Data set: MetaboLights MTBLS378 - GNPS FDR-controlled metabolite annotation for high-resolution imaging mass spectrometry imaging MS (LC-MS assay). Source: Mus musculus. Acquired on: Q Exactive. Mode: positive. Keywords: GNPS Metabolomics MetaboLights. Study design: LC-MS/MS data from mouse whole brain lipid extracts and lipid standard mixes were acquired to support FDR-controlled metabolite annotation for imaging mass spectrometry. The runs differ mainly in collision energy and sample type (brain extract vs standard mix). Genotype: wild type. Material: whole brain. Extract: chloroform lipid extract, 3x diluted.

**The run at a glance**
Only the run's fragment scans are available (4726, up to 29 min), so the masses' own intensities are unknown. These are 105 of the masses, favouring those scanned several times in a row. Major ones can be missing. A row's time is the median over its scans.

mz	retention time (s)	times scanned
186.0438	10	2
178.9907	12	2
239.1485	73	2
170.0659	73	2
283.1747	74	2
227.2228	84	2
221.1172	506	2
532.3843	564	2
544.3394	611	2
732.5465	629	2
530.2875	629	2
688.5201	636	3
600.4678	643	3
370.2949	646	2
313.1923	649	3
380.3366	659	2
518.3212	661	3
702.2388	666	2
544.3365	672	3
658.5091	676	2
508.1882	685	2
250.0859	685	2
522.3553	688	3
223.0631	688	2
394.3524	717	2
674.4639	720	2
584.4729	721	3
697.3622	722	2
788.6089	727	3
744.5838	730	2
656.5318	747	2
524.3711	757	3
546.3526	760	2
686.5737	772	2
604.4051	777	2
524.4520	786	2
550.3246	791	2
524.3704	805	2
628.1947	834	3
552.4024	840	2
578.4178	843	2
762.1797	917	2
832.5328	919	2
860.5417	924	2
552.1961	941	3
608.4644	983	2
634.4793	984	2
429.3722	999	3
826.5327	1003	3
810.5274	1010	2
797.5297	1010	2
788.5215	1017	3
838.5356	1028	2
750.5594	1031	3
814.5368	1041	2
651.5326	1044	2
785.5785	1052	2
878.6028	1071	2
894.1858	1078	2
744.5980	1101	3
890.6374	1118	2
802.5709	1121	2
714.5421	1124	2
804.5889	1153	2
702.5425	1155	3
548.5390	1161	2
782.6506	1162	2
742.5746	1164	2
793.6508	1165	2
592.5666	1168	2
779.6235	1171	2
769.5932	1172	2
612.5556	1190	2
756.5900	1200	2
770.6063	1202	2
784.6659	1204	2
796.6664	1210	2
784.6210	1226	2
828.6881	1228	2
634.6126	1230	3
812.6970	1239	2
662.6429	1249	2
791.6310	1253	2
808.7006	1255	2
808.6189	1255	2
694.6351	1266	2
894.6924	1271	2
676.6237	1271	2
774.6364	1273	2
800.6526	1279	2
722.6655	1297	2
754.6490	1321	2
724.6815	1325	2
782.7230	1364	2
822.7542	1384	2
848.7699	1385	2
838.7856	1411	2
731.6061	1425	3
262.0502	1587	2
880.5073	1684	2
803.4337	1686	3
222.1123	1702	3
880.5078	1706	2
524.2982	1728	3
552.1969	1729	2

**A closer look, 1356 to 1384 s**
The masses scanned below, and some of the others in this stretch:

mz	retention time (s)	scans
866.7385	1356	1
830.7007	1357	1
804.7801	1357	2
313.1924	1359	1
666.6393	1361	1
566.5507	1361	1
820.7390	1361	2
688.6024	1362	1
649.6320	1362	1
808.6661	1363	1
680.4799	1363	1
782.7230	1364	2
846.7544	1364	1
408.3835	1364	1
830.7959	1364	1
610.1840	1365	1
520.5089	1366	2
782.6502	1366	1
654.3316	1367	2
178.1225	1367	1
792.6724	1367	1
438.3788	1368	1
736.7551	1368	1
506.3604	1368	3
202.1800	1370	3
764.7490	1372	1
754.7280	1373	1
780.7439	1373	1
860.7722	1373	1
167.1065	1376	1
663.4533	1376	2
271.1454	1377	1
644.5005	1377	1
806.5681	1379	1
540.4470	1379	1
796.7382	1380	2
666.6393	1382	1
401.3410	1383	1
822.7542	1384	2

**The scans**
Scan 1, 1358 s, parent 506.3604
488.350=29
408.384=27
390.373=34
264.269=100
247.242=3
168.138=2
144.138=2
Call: Probably CerP 26:1;O2, C26H52NO6P, as [M+H]+.
Fragment ions:
  264.269 C18H34N+
  408.384 C26H50NO2+ (loss of H3PO4)
  488.350 C26H51NO5P+ (loss of H2O)

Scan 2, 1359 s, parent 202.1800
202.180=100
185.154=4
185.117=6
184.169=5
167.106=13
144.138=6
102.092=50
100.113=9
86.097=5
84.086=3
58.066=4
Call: The ion is C11H24NO2+.
Fragment ions:
  58.066 C3H8N+ (loss of C8H16O2)
  86.097 C5H12N+ (loss of C6H12O2)
  100.113 C6H14N+ (loss of C5H10O2)
  102.092 C5H12NO+ (loss of C6H12O)
  144.138 C8H18NO+ (loss of C3H6O)
  184.169 C11H22NO+ (loss of H2O)
  185.154 C11H21O2+ (loss of NH3)
  202.180 C11H24NO2+ precursor
Chance of each structure for C11H20O2 [M+NH4]+:
  0.27 Cyclohexyl isovalerate, CC(C)CC(=O)OC1CCCCC1
  0.73 something else

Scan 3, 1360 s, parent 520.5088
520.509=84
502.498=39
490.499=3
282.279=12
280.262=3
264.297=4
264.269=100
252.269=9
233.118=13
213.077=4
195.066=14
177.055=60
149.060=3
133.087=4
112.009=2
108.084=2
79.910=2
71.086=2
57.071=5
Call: The ion is C34H66NO2+.
Fragment ions:
  57.071 C4H9+
  252.269 C17H34N+
  264.269 C18H34N+
  282.279 C18H36NO+
  502.498 C34H64NO+ (loss of H2O)
  520.509 C34H66NO2+ precursor

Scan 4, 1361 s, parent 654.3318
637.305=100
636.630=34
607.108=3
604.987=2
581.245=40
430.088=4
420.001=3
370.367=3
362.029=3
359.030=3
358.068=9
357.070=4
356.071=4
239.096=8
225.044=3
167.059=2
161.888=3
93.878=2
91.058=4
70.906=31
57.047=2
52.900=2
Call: [M+NH4]+ of C33H50O8P2; best candidate, uncertain: CC(C)(C)c1ccc(OP2(=O)OCC3(CO2)COP(=O)(Oc2ccc(C(C)(C)C)cc2C(C)(C)C)OC3)c(C(C)(C)C)c1. This scan alone may not settle the call.
Fragment ions:
  239.096 C9H21O3P2+
  581.245 C29H43O8P2+ (loss of C4H11N)
  637.305 C33H51O8P2+ (loss of NH3)
Chance of each structure for C33H50O8P2 [M+NH4]+:
  0.60 CC(C)(C)c1ccc(OP2(=O)OCC3(CO2)COP(=O)(Oc2ccc(C(C)(C)C)cc2C(C)(C)C)OC3)c(C(C)(C)C)c1
  0.40 something else

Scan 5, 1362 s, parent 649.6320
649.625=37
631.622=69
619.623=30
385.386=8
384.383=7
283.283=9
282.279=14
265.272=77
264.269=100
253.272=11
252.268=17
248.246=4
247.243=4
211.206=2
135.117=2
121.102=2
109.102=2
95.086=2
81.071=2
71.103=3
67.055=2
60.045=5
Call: Ion formula probably C42H82NO3+. The selected precursor is its M+1 isotope peak.

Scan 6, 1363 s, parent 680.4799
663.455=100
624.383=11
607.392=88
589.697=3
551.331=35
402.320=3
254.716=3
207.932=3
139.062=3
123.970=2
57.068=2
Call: [M+NH4]+ of C42H63O4P; best candidate, uncertain: Tris(2,4-di-tert-butylphenyl)phosphate, CC(C)(C)c1ccc(OP(=O)(Oc2ccc(C(C)(C)C)cc2C(C)(C)C)Oc2ccc(C(C)(C)C)cc2C(C)(C)C)c(C(C)(C)C)c1. This scan alone may not settle the call.
Fragment ions:
  551.331 C34H48O4P+ (loss of C8H19N)
  607.392 C38H56O4P+ (loss of C4H11N)
  663.455 C42H64O4P+ (loss of NH3)
Chance of each structure for C42H63O4P [M+NH4]+:
  0.69 Tris(2,4-di-tert-butylphenyl)phosphate, CC(C)(C)c1ccc(OP(=O)(Oc2ccc(C(C)(C)C)cc2C(C)(C)C)Oc2ccc(C(C)(C)C)cc2C(C)(C)C)c(C(C)(C)C)c1
  0.31 something else

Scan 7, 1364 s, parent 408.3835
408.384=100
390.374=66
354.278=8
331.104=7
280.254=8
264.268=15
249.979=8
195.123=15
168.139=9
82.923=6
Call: The ion is C26H50NO2+. This scan alone may not settle the call.
Fragment ions:
  168.139 C10H18NO+
  264.268 C18H34N+ (loss of C8H16O2)
  390.374 C26H48NO+ (loss of H2O)
  408.384 C26H50NO2+ precursor

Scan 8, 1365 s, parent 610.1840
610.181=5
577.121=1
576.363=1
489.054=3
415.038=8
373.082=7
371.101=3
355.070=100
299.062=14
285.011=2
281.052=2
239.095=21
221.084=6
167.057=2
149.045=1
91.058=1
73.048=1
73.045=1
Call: Reads as siloxane background ion.

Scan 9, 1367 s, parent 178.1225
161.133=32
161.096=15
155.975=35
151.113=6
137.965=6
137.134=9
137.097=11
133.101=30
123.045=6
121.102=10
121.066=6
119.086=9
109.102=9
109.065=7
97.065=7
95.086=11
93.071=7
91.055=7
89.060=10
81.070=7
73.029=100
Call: Ion formula probably C11H16NO+. The call may need more than this one scan. Some main peaks are unassigned, so the spectrum may be mixed.

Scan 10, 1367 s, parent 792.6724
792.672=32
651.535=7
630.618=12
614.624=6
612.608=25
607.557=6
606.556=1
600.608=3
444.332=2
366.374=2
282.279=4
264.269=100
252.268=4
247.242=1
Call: Probably HexCer 42:2;O2, C48H91NO8, as [M+H-H2O]+.
Fragment ions:
  252.268 C17H34N+
  264.269 C18H34N+
  282.279 C18H36NO+
  612.608 C42H78NO+ (loss of C6H12O6)
  614.624 C42H80NO+ (loss of C6H10O6)
  630.618 C42H80NO2+ (loss of C6H10O5)
  792.672 C48H90NO7+ precursor

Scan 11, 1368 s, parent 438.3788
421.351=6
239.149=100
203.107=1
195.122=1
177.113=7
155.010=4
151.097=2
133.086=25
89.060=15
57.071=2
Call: C23H52NO6+; most likely C23H48O6 as [M+NH4]+. No structure assigned.
Fragment ions:
  239.149 C10H23O6+ (loss of C13H29N)
  421.351 C23H49O6+ (loss of NH3)
Chance of each structure for C23H48O6 [M+NH4]+:
  0.15 2-[2-[2-[2-(2-tridecoxyethoxy)ethoxy]ethoxy]ethoxy]ethanol, CCCCCCCCCCCCCOCCOCCOCCOCCOCCO
  0.05 CCCCCCCCCCCC(C)OCCOCCOCCOCCOCCO (in silico)
  0.80 something else

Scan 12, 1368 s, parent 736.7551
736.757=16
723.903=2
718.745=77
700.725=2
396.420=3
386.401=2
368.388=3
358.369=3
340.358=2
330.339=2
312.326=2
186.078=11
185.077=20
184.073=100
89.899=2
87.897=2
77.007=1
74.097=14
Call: Losses from the precursor: H2O to 718.745. Small ions: 74.097 C4H12N+.

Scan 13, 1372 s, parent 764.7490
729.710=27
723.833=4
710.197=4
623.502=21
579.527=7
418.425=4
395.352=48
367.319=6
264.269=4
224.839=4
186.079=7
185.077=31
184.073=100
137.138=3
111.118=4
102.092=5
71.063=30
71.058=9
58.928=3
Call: Losses from the precursor: H2O + NH3 to 729.710. Small ions: 102.092 C5H12NO+.

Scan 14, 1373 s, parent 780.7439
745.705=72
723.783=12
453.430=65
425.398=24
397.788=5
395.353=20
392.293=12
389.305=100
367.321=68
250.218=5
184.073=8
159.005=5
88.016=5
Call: Ion formula probably C49H98NO5+.
Fragment ions:
  250.218 C16H28NO+
  367.321 C23H43O3+
  389.305 C25H41O3+
  395.353 C25H47O3+
  425.398 C27H53O3+
  453.430 C29H57O3+
  745.705 C49H93O4+ (loss of H2O + NH3)

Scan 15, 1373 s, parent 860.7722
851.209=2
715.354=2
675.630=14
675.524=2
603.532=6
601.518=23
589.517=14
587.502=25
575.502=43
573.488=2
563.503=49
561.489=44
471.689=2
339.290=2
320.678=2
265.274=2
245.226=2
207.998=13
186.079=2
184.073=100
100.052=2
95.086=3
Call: triacylglycerol; TG 51:3; C54H98O6; [M+NH4]+.
Fragment ions:
  561.489 C36H65O4+
  563.503 C36H67O4+
  575.502 C37H67O4+
  587.502 C38H67O4+
  589.517 C38H69O4+
  601.518 C39H69O4+
  603.532 C39H71O4+
  675.630 C44H83O4+ (loss of C10H19NO2)

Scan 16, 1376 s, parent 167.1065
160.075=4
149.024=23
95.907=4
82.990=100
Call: C10H15O2+; most likely C10H14O2 as [M+H]+. No structure assigned. Some main peaks are unassigned, so the spectrum may be mixed.

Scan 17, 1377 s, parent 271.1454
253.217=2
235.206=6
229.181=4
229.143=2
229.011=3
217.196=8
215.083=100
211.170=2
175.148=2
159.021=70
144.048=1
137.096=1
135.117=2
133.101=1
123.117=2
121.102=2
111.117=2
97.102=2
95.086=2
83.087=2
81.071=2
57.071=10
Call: C14H24O3P+; most likely C14H23O3P as [M+H]+. No structure assigned.
Fragment ions:
  57.071 C4H9+
  159.021 C6H8O3P+ (loss of C8H16)
  215.083 C10H16O3P+ (loss of C4H8)
Chance of each structure for C14H23O3P [M+H]+:
  0.19 (2,4-ditert-butylphenyl) dihydrogen phosphite, CC(C)(C)c1ccc(OP(O)O)c(C(C)(C)C)c1
  0.81 something else

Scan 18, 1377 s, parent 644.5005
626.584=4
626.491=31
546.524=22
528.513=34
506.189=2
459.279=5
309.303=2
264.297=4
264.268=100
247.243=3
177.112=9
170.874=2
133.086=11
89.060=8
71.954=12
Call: A weak lead: CerP 36:2;O2, C36H70NO6P, [M+H]+.
Fragment ions:
  264.268 C18H34N+
  546.524 C36H68NO2+ (loss of H3PO4)
  626.491 C36H69NO5P+ (loss of H2O)

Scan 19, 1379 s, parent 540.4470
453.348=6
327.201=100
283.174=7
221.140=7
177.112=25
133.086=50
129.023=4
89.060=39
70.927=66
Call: Tentatively CCCCCCCCCCCCCCOCCOCCOCCOCCOCCOCCOCCO or a related isomer (C28H58O8, [M+NH4]+). Likely class: Organooxygen compounds.
Fragment ions:
  283.174 C12H27O7+
  327.201 C14H31O8+

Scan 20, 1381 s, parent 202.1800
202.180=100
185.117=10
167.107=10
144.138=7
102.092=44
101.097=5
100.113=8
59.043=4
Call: The ion is C11H24NO2+.
Fragment ions:
  100.113 C6H14N+ (loss of C5H10O2)
  102.092 C5H12NO+ (loss of C6H12O)
  144.138 C8H18NO+ (loss of C3H6O)
  202.180 C11H24NO2+ precursor
Chance of each structure for C11H20O2 [M+NH4]+:
  0.27 Cyclohexyl isovalerate, CC(C)CC(=O)OC1CCCCC1
  0.73 something else

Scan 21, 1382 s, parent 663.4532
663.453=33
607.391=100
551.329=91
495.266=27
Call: Likely Tris(2,4-di-tert-butylphenyl)phosphate, CC(C)(C)c1ccc(OP(=O)(Oc2ccc(C(C)(C)C)cc2C(C)(C)C)Oc2ccc(C(C)(C)C)cc2C(C)(C)C)c(C(C)(C)C)c1 (C42H63O4P, [M+H]+).
Fragment ions:
  495.266 C30H40O4P+ (loss of C12H24)
  551.329 C34H48O4P+ (loss of C8H16)
  607.391 C38H56O4P+ (loss of C4H8)
  663.453 C42H64O4P+ precursor
Chance of each structure for C42H63O4P [M+H]+:
  0.78 Tris(2,4-di-tert-butylphenyl)phosphate, CC(C)(C)c1ccc(OP(=O)(Oc2ccc(C(C)(C)C)cc2C(C)(C)C)Oc2ccc(C(C)(C)C)cc2C(C)(C)C)c(C(C)(C)C)c1
  0.22 something else

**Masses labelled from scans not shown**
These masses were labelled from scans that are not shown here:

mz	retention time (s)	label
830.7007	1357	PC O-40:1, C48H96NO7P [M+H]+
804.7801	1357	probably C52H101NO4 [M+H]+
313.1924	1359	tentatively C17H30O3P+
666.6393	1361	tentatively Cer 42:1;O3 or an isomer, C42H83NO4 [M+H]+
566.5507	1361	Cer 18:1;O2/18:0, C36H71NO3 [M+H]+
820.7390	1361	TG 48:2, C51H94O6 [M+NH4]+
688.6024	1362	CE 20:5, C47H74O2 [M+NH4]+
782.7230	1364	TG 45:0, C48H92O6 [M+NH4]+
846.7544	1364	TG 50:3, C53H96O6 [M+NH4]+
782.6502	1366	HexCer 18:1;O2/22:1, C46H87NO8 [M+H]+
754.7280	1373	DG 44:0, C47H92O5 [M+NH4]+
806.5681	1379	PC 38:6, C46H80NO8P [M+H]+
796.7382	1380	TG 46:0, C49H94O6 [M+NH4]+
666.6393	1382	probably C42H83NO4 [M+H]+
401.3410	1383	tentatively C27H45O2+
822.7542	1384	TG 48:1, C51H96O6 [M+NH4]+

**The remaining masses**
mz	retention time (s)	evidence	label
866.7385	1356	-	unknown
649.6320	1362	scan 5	perhaps an isotope peak of C42H82NO3+
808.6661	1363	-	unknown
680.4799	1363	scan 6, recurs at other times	tentatively Tris(2,4-di-tert-butylphenyl)phosphate, C42H63O4P [M+NH4]+, usually a lab contaminant (perhaps background, or a peak's tail)
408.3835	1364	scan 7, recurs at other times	probably C26H50NO2+ (perhaps background, or a peak's tail)
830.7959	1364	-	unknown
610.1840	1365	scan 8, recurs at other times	probably a siloxane background ion (perhaps background, or a peak's tail)
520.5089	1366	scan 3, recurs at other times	C34H66NO2+ (perhaps background, or a peak's tail)
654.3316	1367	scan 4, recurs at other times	tentatively CC(C)(C)c1ccc(OP2(=O)OCC3(CO2)COP(=O)(Oc2ccc(C(C)(C)C)cc2C(C)(C)C)OC3)c(C(C)(C)C)c1, C33H50O8P2 [M+NH4]+, usually a lab contaminant (perhaps background, or a peak's tail)
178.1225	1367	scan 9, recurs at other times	tentatively C11H16NO+ (the spectrum may be mixed) (perhaps background, or a peak's tail)
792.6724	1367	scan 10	likely HexCer 42:2;O2, C48H91NO8 [M+H-H2O]+
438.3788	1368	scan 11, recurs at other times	probably C23H48O6 [M+NH4]+ (perhaps background, or a peak's tail)
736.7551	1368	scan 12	unknown
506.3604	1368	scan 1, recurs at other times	likely CerP 26:1;O2, C26H52NO6P [M+H]+, often an added standard (perhaps background, or a peak's tail)
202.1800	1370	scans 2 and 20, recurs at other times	C11H24NO2+ (perhaps background, or a peak's tail)
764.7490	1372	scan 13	unknown
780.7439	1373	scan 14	tentatively C49H98NO5+
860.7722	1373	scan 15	TG 51:3, C54H98O6 [M+NH4]+
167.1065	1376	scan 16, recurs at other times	probably C10H14O2 [M+H]+ (the spectrum may be mixed) (perhaps background, or a peak's tail)
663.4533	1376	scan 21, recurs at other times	likely Tris(2,4-di-tert-butylphenyl)phosphate, C42H63O4P [M+H]+, usually a lab contaminant (perhaps background, or a peak's tail)
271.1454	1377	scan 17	probably C14H23O3P [M+H]+
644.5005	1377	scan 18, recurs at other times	tentatively CerP 36:2;O2, C36H70NO6P [M+H]+ (perhaps background, or a peak's tail)
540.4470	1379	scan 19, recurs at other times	tentatively CCCCCCCCCCCCCCOCCOCCOCCOCCOCCOCCOCCO or an isomer, C28H58O8 [M+NH4]+, usually a lab contaminant (perhaps background, or a peak's tail)